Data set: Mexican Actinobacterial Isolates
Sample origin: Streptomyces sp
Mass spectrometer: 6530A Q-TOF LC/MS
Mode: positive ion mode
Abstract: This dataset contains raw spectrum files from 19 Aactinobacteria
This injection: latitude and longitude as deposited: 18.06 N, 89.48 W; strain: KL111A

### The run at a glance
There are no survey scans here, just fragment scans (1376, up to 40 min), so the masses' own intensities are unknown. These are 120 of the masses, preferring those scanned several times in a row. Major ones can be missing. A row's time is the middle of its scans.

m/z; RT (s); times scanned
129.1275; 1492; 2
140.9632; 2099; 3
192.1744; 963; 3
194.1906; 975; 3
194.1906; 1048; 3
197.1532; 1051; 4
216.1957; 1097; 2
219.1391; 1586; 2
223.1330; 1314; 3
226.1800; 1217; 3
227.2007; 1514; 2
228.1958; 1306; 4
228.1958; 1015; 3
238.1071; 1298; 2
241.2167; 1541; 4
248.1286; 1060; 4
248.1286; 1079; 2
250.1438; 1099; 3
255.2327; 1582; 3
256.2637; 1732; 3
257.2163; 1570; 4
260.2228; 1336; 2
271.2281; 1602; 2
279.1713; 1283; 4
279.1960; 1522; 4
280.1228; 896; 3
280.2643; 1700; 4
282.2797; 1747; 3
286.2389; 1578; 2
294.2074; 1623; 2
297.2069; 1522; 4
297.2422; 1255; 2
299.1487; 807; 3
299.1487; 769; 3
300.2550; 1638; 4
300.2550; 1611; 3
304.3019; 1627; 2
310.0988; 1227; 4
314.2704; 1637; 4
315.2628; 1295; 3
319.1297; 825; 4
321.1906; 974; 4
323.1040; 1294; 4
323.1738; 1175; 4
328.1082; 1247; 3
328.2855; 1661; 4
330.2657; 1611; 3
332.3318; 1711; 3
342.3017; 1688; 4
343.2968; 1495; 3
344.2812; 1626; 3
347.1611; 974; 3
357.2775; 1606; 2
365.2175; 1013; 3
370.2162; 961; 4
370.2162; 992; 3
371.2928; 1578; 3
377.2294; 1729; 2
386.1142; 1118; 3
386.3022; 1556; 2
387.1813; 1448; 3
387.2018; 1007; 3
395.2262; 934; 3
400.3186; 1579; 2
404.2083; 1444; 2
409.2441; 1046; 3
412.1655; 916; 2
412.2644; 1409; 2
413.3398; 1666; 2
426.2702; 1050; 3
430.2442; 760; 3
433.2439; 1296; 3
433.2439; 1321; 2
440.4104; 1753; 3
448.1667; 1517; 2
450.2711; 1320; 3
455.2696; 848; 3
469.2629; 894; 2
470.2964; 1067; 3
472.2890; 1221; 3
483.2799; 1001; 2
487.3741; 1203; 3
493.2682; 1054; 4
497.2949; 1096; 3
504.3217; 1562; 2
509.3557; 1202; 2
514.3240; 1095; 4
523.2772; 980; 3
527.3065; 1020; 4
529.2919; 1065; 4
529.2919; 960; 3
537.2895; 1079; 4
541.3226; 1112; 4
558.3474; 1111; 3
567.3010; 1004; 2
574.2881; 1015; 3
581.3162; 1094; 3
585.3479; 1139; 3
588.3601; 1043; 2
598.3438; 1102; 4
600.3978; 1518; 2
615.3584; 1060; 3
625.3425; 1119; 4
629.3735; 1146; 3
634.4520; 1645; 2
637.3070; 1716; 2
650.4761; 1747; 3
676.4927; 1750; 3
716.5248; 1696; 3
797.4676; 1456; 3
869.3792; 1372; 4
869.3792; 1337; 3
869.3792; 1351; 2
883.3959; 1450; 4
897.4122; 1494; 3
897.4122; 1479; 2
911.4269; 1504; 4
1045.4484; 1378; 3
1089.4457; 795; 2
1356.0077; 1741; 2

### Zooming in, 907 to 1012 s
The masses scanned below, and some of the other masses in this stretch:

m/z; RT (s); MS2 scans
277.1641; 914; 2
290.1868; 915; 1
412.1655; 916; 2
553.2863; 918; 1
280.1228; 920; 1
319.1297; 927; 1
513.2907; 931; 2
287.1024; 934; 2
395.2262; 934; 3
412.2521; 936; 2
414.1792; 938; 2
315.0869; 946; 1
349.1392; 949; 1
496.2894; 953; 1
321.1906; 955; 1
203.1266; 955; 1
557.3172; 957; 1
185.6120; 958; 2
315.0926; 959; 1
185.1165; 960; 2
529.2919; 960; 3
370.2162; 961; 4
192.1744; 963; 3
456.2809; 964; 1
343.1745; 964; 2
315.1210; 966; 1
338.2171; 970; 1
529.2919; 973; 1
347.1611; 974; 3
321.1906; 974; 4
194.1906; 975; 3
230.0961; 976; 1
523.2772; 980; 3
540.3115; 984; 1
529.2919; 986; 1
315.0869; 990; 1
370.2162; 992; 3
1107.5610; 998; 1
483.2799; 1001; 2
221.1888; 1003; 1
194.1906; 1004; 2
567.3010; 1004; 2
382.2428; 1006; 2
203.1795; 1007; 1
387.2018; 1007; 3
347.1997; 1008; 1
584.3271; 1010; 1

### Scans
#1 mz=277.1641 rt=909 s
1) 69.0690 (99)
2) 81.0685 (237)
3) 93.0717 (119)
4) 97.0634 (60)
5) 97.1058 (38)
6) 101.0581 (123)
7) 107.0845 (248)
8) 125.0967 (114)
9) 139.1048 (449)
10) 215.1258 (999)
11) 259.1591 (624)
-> C13H25O6+; most likely C13H24O6 as [M+H]+. No structure assigned. Estimated probability 0.95.
Candidates for C13H24O6 [M+H]+, with the chance of each: 0.48 bis(2-hydroxyethyl) nonanedioate, O=C(CCCCCCCC(=O)OCCO)OCCO | 0.10 9-[2-(2-hydroxyethoxy)ethoxy]-9-oxononanoic acid, O=C(O)CCCCCCCC(=O)OCCOCCO | 0.42 other
Assigned peaks: m/z 69.0690 C5H9+ | m/z 81.0685 C6H9+ | m/z 97.0634 C6H9O+ | m/z 101.0581 C5H9O2+ | m/z 107.0845 C8H11+ | m/z 125.0967 C8H13O+ | m/z 215.1258 C11H19O4+

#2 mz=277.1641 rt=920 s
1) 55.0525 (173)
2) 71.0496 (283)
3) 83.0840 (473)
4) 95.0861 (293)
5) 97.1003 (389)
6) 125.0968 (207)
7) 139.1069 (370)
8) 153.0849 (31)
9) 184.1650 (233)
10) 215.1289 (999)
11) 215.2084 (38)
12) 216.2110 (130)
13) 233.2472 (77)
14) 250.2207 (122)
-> C13H25O6+; most likely C13H24O6 as [M+H]+. No structure assigned. This scan alone may not settle the call. Estimated probability 0.83.
Candidates for C13H24O6 [M+H]+, with the chance of each: 0.39 bis(2-hydroxyethyl) nonanedioate, O=C(CCCCCCCC(=O)OCCO)OCCO | 0.08 9-[2-(2-hydroxyethoxy)ethoxy]-9-oxononanoic acid, O=C(O)CCCCCCCC(=O)OCCOCCO | 0.53 other
Assigned peaks: m/z 55.0525 C4H7+ | m/z 71.0496 C4H7O+ | m/z 83.0840 C6H11+ | m/z 95.0861 C7H11+ | m/z 97.1003 C7H13+ | m/z 125.0968 C8H13O+ | m/z 215.1289 C11H19O4+

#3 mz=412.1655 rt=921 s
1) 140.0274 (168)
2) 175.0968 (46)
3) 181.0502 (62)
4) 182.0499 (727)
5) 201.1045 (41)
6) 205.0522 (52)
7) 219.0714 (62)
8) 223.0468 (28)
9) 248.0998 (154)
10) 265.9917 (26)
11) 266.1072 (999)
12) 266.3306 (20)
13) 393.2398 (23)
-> Losses from the precursor: C6H10O4 to 266.1072. Formula: undetermined. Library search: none.

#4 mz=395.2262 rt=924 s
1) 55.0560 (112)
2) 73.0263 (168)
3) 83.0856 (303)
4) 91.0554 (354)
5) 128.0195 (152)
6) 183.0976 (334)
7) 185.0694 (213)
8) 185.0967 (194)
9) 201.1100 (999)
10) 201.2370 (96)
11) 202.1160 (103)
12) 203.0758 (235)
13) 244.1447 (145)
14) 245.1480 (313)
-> By mass alone: 83.0856 C6H11+, 73.0263 C3H5O2+, 55.0560 C4H7+. Formula: undetermined. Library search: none.

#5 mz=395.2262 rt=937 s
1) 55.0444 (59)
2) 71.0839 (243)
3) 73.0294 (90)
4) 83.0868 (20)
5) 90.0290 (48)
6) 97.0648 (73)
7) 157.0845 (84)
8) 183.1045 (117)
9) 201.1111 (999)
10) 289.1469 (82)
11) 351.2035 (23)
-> By mass alone: 73.0294 C3H5O2+, 71.0839 C5H11+. Formula: undetermined. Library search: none.

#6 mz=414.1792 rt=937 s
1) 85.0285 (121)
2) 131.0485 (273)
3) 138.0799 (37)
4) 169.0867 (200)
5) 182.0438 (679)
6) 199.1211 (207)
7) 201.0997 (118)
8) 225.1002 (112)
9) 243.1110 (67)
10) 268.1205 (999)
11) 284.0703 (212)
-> Losses from the precursor: C6H10O4 to 268.1205. Formula: undetermined. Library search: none.

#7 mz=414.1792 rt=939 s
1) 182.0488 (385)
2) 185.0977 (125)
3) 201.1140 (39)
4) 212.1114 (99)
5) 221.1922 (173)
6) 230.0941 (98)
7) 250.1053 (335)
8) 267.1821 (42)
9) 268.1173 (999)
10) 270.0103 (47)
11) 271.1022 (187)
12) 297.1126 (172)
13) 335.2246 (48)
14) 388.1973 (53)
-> Losses from the precursor: C6H10O4 to 268.1173. Candidate ion formulas, none certain: C16H34NO7P2+ 0.13. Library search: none.

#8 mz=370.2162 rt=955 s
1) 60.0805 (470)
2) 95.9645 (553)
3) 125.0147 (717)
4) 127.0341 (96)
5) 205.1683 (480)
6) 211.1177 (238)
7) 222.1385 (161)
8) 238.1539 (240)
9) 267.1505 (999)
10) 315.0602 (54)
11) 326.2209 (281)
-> By mass alone: 60.0805 C3H10N+. Candidate ion formulas, none certain: C18H32N3O3S+ 0.14. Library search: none.

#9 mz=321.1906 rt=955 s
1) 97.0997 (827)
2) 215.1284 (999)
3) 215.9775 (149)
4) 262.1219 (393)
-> C15H29O7+; most likely C15H28O7 as [M+H]+. No structure assigned. This scan alone may not settle the call. Estimated probability 0.92.
Candidates for C15H28O7 [M+H]+, with the chance of each: 0.11 O=C(O)CCCCCCCC(=O)OCCOCCOCCO (in silico) | 0.07 O=C(CCCCCCCC(=O)OCCOCCO)OCCO (in silico) | 0.82 other
Assigned peaks: m/z 97.0997 C7H13+ | m/z 215.1284 C11H19O4+

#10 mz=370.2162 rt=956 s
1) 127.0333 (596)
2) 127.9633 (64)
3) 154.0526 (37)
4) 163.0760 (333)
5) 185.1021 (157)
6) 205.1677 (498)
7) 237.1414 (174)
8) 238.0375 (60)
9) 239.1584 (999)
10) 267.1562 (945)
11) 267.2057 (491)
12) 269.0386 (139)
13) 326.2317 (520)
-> Candidate ion formulas, none certain: C18H32N3O3S+ 0.11. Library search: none.

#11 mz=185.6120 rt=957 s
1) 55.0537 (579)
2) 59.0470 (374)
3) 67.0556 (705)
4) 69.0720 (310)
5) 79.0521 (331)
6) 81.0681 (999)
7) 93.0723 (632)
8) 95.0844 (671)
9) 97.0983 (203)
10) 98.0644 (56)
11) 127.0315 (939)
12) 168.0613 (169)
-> Formula: undetermined. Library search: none.

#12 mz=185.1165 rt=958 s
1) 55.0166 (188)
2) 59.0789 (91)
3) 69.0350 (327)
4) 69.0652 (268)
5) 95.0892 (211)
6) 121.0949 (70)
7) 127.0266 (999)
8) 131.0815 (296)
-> Best ion formula, uncertain: C10H17O3+. This scan alone may not settle the call. Much of the strong signal is not assigned to this ion.

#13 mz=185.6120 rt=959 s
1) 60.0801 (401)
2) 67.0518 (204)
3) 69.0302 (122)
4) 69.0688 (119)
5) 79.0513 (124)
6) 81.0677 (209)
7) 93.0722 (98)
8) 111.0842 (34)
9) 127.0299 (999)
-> Formula: undetermined. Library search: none.

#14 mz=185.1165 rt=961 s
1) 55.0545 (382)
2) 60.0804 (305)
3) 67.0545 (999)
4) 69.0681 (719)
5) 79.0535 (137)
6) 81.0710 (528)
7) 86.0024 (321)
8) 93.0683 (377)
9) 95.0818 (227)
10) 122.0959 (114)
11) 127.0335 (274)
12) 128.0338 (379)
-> C10H17O3+; most likely C10H16O3 as [M+H]+. No structure assigned. Estimated probability 0.74.
Assigned peaks: m/z 55.0545 C4H7+ | m/z 67.0545 C5H7+ | m/z 69.0681 C5H9+ | m/z 79.0535 C6H7+ | m/z 81.0710 C6H9+ | m/z 93.0683 C7H9+

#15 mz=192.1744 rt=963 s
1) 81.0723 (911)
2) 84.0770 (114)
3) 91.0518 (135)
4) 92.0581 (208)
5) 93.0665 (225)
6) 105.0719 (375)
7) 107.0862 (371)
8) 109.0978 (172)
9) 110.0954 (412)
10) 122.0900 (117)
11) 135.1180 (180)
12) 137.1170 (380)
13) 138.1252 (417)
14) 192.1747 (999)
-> Best ion formula, uncertain: C13H22N+. This scan alone may not settle the call. Much of the strong signal is not assigned to this ion.

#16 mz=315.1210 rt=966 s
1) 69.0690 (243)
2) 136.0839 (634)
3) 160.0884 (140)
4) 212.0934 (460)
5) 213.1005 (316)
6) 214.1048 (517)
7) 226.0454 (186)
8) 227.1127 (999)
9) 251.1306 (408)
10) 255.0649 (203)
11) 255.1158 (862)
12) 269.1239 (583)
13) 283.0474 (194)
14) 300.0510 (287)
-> By mass alone: 69.0690 C5H9+. Formula: undetermined. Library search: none.

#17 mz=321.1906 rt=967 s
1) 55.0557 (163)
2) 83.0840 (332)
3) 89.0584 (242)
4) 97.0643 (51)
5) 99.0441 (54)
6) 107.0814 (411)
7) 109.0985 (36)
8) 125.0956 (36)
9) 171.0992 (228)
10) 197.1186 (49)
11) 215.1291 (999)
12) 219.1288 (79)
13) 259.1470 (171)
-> C15H29O7+; most likely C15H28O7 as [M+H]+. No structure assigned. Estimated probability 0.93.
Candidates for C15H28O7 [M+H]+, with the chance of each: 0.12 O=C(O)CCCCCCCC(=O)OCCOCCOCCO (in silico) | 0.08 O=C(CCCCCCCC(=O)OCCOCCO)OCCO (in silico) | 0.80 other
Assigned peaks: m/z 55.0557 C4H7+ | m/z 83.0840 C6H11+ | m/z 89.0584 C4H9O2+ | m/z 97.0643 C6H9O+ | m/z 99.0441 C5H7O2+ | m/z 171.0992 C9H15O3+ | m/z 215.1291 C11H19O4+

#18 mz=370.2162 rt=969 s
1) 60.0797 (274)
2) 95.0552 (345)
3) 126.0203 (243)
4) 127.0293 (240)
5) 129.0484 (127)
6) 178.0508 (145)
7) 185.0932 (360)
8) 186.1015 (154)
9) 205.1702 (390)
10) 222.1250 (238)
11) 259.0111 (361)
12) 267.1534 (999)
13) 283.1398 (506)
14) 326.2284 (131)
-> By mass alone: 60.0797 C3H10N+. Candidate ion formulas, none certain: C18H32N3O3S+ 0.11. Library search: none.

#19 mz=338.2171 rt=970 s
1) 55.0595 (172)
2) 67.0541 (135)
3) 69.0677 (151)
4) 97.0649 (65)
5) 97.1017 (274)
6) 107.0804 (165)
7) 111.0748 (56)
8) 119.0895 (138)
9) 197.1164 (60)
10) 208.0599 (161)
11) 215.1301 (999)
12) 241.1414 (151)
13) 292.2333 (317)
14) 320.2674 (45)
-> Best ion formula, uncertain: C15H32NO7+. This ion alone may not settle the call. Much of the strong signal is not assigned to this ion.

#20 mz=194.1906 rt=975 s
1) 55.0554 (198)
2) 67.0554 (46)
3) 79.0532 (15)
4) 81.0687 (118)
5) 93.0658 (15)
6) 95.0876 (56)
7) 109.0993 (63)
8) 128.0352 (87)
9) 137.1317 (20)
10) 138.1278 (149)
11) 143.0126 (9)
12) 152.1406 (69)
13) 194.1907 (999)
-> C13H24N+; most likely C13H23N as [M+H]+. No structure assigned. Estimated probability 0.87.
Candidates for C13H23N [M+H]+, with the chance of each: 0.34 Precoccinelline, CC1CC2CCCC3CCCC(C1)N32 | 0.10 CC1CCC23CCCCC2CCN3C1 | 0.06 8-ethyl-5-prop-2-enyl-1,2,3,5,6,7,8,8a-octahydroindolizine, C=CCC1CCC(CC)C2CCCN12 | 0.03 CNC(C)C12CCCC1C1CCC2C1 (in silico) | 0.47 other
Assigned peaks: m/z 55.0554 C4H7+ | m/z 67.0554 C5H7+ | m/z 79.0532 C6H7+ | m/z 81.0687 C6H9+ | m/z 109.0993 C8H13+ | m/z 137.1317 C10H17+ | m/z 138.1278 C9H16N+ | m/z 194.1907 C13H24N+ (precursor)

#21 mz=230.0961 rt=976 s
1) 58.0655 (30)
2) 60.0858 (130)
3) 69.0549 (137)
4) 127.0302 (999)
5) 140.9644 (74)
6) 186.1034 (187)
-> Composition C9H16N3O2S+; not identified further. Estimated probability 1.00. Likely class: Carboxylic acids and derivatives.
Assigned peaks: m/z 127.0302 C5H7N2S+ | m/z 186.1034 C8H16N3S+

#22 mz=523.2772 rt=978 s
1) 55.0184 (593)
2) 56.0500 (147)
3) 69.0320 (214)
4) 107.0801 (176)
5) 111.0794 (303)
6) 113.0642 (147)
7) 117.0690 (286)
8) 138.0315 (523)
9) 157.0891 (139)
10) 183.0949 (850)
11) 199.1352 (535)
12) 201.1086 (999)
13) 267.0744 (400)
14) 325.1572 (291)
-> By mass alone: 56.0500 C3H6N+, 55.0184 C3H3O+. Formula: undetermined. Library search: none.

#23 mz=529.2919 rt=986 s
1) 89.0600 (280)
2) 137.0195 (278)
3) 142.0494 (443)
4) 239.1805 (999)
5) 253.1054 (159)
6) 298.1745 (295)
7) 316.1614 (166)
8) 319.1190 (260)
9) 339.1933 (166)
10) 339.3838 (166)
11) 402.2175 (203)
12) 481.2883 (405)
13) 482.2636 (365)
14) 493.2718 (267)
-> Losses from the precursor: 2 H2O to 493.2718, CH4S to 481.2883. By mass alone: 89.0600 C4H9O2+. Commonly read as 89.0600 (polyethylene glycol unit), though other structures fit. Formula: undetermined. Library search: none.

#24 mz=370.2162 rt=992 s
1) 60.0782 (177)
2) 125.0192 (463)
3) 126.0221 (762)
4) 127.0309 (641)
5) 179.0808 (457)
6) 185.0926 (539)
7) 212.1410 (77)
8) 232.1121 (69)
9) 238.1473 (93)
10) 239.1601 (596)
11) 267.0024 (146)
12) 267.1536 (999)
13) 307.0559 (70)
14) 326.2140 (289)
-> Candidate ion formulas, none certain: C18H32N3O3S+ 0.17. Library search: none.

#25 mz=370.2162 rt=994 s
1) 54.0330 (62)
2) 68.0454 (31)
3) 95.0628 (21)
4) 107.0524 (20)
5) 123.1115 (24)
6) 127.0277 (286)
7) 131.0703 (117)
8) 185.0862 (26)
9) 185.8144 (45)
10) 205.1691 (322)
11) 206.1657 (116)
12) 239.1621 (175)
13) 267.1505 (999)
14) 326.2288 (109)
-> By mass alone: 54.0330 C3H4N+. Candidate ion formulas, none certain: C18H32N3O3S+ 0.19. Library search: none.

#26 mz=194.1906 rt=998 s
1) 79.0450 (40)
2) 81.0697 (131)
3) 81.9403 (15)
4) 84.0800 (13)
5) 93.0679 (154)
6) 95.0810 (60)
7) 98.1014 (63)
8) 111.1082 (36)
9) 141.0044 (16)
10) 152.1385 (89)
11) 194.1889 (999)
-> Composition C13H24N+; not identified further.

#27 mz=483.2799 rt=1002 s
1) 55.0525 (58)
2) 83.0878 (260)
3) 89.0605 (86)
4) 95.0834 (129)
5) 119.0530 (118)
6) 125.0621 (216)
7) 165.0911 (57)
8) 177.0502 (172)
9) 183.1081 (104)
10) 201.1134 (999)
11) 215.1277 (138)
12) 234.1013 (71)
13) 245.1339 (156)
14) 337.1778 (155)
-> By mass alone: 89.0605 C4H9O2+, 55.0525 C4H7+. Formula: undetermined. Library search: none.

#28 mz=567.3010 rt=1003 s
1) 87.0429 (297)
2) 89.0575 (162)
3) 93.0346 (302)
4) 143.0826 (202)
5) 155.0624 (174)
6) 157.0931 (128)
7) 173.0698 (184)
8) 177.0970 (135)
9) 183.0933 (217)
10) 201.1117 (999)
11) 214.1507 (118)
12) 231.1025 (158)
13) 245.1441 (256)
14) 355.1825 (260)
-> By mass alone: 87.0429 C4H7O2+. Formula: undetermined. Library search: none.

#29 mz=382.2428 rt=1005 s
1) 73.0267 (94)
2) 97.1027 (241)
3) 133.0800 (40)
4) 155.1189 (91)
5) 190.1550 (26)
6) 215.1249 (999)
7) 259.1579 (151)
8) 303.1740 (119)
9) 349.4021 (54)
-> By mass alone: 97.1027 C7H13+, 73.0267 C3H5O2+. Formula: undetermined. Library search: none.

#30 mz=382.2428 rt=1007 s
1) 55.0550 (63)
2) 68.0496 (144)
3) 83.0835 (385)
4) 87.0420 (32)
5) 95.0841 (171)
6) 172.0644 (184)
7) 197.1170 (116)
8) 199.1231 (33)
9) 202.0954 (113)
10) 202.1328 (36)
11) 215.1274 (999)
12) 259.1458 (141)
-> By mass alone: 83.0835 C6H11+, 55.0550 C4H7+. Formula: undetermined. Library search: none.

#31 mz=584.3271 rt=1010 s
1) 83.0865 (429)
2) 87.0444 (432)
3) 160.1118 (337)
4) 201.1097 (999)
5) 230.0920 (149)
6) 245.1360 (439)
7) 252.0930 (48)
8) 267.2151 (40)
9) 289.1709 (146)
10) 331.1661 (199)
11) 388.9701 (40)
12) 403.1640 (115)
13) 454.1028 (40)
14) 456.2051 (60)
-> By mass alone: 87.0444 C4H7O2+, 83.0865 C6H11+. Formula: undetermined. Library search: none.

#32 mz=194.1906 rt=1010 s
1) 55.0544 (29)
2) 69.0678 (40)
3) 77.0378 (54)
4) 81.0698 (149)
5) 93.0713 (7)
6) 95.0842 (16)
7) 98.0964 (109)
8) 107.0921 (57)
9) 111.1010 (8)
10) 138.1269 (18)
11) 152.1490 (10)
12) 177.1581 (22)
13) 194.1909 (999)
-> C13H24N+; most likely C13H23N as [M+H]+. No structure assigned. Estimated probability 0.87.
Candidates for C13H23N [M+H]+, with the chance of each: 0.16 2-(cyclohexen-1-yl)cycloheptan-1-amine, NC1CCCCCC1C1=CCCCC1 | 0.07 Precoccinelline, CC1CC2CCCC3CCCC(C1)N32 | 0.04 C=CCCCC1CC=CC(CCC)N1 (in silico) | 0.04 3-(2-methylprop-1-enyl)-3-azabicyclo[3.3.2]decane, CC(C)=CN1CC2CCCC(CC2)C1 | 0.69 other
Assigned peaks: m/z 55.0544 C4H7+ | m/z 69.0678 C5H9+ | m/z 77.0378 C6H5+ | m/z 81.0698 C6H9+ | m/z 93.0713 C7H9+ | m/z 95.0842 C7H11+ | m/z 98.0964 C6H12N+ | m/z 138.1269 C9H16N+ | m/z 194.1909 C13H24N+ (precursor)

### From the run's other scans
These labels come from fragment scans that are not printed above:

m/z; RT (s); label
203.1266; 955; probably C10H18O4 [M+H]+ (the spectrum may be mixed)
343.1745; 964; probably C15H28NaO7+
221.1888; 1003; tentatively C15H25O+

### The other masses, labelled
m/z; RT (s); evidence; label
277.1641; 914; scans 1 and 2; probably C13H24O6 [M+H]+, in a PEG-type series, so probably a contaminant
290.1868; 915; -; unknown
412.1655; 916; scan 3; unknown
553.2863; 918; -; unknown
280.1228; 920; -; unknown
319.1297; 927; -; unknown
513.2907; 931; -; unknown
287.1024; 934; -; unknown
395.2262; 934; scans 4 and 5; unknown
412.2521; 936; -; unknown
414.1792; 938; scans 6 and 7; unknown
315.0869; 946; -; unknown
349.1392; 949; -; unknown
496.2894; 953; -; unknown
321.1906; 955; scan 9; probably C15H28O7 [M+H]+, in a PEG-type series, so probably a contaminant
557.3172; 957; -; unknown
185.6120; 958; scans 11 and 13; unknown
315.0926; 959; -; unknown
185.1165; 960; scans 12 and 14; probably C10H16O3 [M+H]+
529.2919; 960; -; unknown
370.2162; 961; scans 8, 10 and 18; unknown
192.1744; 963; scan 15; tentatively C13H22N+ (the spectrum may be mixed)
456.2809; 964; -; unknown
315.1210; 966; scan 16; unknown
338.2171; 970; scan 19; tentatively C15H32NO7+ (the spectrum may be mixed), in a PEG-type series, so probably a contaminant
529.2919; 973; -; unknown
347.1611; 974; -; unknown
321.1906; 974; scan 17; probably C15H28O7 [M+H]+, in a PEG-type series, so probably a contaminant
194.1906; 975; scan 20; probably C13H23N [M+H]+
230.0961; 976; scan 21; C9H16N3O2S+
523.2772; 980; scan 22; unknown
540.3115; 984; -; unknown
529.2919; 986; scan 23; unknown
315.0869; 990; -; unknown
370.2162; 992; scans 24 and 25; unknown
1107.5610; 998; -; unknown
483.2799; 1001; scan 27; unknown
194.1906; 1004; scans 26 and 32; probably C13H23N [M+H]+
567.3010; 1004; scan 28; unknown
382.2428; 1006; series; probably an ethoxylated polymer, one of a series 44.026 Da apart in neutral mass
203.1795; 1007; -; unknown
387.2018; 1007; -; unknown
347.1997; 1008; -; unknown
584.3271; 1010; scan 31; unknown